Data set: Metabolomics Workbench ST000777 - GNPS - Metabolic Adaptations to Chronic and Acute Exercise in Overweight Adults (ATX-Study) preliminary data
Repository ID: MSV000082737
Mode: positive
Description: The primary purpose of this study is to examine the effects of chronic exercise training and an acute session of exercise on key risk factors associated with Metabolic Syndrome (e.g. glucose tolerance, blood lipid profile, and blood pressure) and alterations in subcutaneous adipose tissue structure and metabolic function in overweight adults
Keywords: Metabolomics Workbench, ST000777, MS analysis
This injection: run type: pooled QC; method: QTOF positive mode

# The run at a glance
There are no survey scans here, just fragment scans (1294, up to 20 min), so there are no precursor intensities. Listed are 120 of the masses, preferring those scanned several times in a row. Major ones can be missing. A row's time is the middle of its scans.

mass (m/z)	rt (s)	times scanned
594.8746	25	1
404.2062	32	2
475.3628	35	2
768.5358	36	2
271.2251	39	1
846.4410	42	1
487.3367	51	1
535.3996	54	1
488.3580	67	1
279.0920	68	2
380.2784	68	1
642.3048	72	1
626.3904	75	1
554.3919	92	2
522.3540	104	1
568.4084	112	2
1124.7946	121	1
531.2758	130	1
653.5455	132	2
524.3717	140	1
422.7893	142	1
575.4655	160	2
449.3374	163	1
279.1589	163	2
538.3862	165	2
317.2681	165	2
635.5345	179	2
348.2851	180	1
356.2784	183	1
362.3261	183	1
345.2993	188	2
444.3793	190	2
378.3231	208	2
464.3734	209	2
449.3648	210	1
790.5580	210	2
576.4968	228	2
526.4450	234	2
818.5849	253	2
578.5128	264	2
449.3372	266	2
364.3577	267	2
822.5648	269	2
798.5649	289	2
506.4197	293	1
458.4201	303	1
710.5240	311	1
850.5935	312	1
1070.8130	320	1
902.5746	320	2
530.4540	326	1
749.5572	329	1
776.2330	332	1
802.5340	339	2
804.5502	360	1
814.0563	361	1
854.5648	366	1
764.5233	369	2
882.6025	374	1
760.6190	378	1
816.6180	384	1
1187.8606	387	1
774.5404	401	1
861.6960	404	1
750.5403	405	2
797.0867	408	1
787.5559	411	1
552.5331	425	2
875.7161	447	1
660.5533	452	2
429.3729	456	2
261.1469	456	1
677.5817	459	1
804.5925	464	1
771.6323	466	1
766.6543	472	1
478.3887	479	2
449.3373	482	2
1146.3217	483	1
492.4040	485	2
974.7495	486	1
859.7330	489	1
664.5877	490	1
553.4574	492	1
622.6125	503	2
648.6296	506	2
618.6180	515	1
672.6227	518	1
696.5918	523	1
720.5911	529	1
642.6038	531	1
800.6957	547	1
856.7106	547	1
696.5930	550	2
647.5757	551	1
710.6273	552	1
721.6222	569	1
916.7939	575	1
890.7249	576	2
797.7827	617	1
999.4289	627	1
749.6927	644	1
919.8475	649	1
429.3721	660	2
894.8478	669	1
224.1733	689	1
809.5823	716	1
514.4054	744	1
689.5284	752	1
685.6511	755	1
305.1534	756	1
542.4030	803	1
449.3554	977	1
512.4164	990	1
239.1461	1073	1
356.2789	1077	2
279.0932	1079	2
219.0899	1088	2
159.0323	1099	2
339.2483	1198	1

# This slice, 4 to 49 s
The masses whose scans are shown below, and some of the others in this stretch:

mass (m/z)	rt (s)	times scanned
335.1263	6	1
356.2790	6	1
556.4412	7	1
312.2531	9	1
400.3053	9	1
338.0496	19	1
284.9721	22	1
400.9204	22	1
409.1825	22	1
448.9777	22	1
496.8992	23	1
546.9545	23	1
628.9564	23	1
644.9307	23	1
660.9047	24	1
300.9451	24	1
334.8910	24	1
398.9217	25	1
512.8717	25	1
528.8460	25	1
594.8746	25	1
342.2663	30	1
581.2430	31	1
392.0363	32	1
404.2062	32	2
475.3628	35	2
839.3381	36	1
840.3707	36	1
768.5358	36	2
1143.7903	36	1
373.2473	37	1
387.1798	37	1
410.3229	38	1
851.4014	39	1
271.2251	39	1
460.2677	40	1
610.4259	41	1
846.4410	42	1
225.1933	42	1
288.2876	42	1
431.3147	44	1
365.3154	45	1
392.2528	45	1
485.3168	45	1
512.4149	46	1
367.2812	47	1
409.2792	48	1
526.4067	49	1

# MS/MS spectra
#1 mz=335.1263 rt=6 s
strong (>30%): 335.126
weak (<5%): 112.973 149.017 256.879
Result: Ion formula C19H20NaO4+; adduct and structure open. This ion alone may not settle the call.

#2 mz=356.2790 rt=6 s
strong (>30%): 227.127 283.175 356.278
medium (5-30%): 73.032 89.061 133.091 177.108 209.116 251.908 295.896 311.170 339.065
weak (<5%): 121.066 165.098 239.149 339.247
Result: Best ion formula, uncertain: C20H38NO4+. This spectrum alone may not be enough to confirm it. Estimated probability 0.75.
Structure candidates for C20H34O4 [M+NH4]+, most likely first: CC(C)(C)CC(C)(C)c1ccc(OCCOCCOCCO)cc1 (43%); not listed (57%)
Assigned peaks: 356.278 = C20H38NO4+ (precursor); 227.127 = C12H19O4+

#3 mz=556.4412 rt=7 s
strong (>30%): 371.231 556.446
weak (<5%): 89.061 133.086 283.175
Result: Best ion formula, uncertain: C28H62NO9+. This spectrum alone may not be enough to confirm it.

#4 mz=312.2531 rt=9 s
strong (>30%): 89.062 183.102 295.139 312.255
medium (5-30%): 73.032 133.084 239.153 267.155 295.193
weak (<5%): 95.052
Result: Ion formula C18H34NO3+; adduct and structure open. A better scan would help confirm this.

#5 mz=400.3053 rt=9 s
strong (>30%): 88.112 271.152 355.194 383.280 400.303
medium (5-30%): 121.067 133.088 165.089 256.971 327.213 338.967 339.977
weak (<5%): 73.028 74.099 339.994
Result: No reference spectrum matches. No confident formula. Precursor loses NH3 to 383.280. Low-mass fragments fit 88.112 C5H14N+.

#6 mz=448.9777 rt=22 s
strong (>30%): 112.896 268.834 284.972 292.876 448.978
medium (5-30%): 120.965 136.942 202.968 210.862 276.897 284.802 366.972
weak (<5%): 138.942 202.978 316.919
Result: Likely inorganic or metal-containing ion. Estimated probability 0.80.

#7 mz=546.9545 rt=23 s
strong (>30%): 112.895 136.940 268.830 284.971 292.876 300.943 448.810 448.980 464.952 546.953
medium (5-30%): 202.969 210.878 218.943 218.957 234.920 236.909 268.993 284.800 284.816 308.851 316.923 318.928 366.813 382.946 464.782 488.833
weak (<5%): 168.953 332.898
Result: Likely inorganic or metal-containing ion. Estimated probability 0.80.

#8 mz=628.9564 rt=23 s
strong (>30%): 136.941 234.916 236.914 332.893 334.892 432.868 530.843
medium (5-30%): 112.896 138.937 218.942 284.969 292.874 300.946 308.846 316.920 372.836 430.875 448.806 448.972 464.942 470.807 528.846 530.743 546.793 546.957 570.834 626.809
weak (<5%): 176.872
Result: Likely inorganic or metal-containing ion. Estimated probability 0.80.

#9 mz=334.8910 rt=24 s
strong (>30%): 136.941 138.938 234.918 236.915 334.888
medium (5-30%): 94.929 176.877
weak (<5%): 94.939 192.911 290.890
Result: Likely inorganic or metal-containing ion. Estimated probability 0.80.

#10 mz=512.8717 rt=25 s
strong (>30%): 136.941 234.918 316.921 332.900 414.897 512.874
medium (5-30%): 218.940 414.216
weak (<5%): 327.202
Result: Likely inorganic or metal-containing ion. Estimated probability 0.80.

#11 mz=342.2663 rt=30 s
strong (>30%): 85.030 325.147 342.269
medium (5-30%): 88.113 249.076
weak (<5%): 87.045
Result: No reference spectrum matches. No confident formula. Low-mass fragments fit 88.113 C5H14N+, 87.045 C4H7O2+.

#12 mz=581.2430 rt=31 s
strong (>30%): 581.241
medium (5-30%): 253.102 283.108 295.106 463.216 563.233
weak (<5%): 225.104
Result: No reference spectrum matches. Formula candidates: C30H37N4O6S+, score 0.16. Precursor loses H2O to 563.233.

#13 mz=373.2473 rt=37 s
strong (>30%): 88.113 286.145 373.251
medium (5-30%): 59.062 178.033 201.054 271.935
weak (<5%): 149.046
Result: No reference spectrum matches. Formula candidates: C22H33N2O3+, score 0.41. Low-mass fragments fit 88.113 C5H14N+.

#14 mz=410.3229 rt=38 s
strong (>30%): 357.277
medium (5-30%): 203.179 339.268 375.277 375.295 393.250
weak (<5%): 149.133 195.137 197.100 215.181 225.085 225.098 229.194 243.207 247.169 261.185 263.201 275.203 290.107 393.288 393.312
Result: [M+NH4]+ of C24H40O4: ChenoDeoxyCholic acid, CC(CCC(=O)O)C1CCC2C3C(O)CC4CC(O)CCC4(C)C3CCC12C, or an isomer much like it. Estimated probability 0.92. Likely class: Steroids and steroid derivatives.
Assigned peaks: 357.277 = C24H37O2+ (loss of 2 H2O + NH3); 339.268 = C24H35O+; 215.181 = C16H23+; 203.179 = C15H23+; 195.137 = C12H19O2+

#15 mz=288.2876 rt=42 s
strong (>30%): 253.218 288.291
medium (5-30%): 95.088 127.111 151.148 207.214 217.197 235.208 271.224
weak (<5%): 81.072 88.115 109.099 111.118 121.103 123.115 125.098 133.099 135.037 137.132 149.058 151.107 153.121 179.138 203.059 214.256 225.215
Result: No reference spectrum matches. No confident formula.

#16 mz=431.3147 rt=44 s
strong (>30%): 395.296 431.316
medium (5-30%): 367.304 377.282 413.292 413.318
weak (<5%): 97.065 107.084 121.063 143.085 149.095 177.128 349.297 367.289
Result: Ion formula C27H43O4+; adduct and structure open. Estimated probability 0.95.
Assigned peaks: 431.316 = C27H43O4+ (precursor); 395.296 = C27H39O2+ (loss of 2 H2O); 377.282 = C27H37O+ (loss of 3 H2O); 177.128 = C12H17O+; 149.095 = C10H13O+; 143.085 = C11H11+; 97.065 = C6H9O+

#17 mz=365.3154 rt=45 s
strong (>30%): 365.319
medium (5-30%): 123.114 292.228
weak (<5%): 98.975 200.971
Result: Best ion formula, uncertain: C22H41N2O2+. Estimated probability 0.90.
Structure candidates for C22H40N2O2 [M+H]+, most likely first: CC(C)C1C(=O)N(C2CC(C)(C)NC(C)(C)C2)C(=O)C1CCC(C)(C)C (10%); CCC(C)(CC)C1C(=O)N(C2CC(C)(C)NC(C)(C)C2)C(=O)C1C(C)C (3%); not listed (87%)
Assigned peaks: 365.319 = C22H41N2O2+ (precursor); 292.228 = C18H30NO2+ (loss of C4H11N)

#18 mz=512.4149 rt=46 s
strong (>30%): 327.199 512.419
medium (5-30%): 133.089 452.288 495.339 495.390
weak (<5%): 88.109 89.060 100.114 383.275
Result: Ion formula C26H58NO8+; adduct and structure open. Estimated probability 0.99. Likely class: Organooxygen compounds.
Assigned peaks: 512.419 = C26H58NO8+ (precursor); 495.390 = C26H55O8+ (loss of NH3); 327.199 = C14H31O8+; 89.060 = C4H9O2+

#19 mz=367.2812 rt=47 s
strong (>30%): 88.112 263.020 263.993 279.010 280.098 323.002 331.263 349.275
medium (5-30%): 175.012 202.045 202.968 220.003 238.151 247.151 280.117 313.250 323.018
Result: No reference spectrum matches. No confident formula. Precursor loses 3 H2O to 313.250. Low-mass fragments fit 88.112 C5H14N+.

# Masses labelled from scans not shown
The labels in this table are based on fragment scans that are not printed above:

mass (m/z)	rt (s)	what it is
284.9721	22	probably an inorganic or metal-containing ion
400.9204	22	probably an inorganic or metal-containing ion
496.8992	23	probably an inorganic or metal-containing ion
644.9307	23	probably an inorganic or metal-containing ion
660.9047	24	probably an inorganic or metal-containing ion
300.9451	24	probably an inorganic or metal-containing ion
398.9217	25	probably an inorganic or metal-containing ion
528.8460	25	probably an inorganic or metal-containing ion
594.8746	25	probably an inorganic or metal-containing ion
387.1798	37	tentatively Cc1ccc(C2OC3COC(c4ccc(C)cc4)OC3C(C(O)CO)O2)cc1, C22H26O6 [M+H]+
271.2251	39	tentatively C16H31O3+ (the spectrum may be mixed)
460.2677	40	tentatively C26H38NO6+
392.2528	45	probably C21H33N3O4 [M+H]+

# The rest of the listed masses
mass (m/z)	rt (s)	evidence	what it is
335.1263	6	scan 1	probably C19H20NaO4+
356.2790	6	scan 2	tentatively C20H38NO4+
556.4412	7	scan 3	tentatively C28H62NO9+
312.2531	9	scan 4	probably C18H34NO3+
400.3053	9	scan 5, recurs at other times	not assigned (perhaps background, or a peak's tail)
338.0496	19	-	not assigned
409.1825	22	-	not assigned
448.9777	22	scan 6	probably an inorganic or metal-containing ion
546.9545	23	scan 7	probably an inorganic or metal-containing ion
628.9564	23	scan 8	probably an inorganic or metal-containing ion
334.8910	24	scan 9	probably an inorganic or metal-containing ion
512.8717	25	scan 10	probably an inorganic or metal-containing ion
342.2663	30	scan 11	not assigned
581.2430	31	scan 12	not assigned
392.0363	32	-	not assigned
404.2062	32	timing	probably [M+NH4]+ of the molecule that gives 387.1798 (C22H26O6)
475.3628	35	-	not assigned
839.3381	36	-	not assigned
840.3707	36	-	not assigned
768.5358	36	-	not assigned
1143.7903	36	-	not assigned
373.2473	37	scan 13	not assigned
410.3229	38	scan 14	ChenoDeoxyCholic acid or an isomer, C24H40O4 [M+NH4]+
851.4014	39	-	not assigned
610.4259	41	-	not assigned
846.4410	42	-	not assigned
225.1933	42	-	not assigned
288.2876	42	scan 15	not assigned
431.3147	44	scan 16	C27H43O4+
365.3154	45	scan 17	tentatively C22H41N2O2+
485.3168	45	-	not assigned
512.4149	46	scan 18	C26H58NO8+
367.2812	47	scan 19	not assigned
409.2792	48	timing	probably [M+NH4]+ of the molecule that gives 392.2528 (C21H33N3O4)
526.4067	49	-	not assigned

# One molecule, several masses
- At 37 s, 2 masses probably come from one molecule, tentatively Cc1ccc(C2OC3COC(c4ccc(C)cc4)OC3C(C(O)CO)O2)cc1 (C22H26O6): 387.1798 [M+H]+ and 404.2062 [M+NH4]+.
- At 45 s, 2 masses probably come from one molecule, C21H33N3O4: 392.2528 [M+H]+ and 409.2792 [M+NH4]+.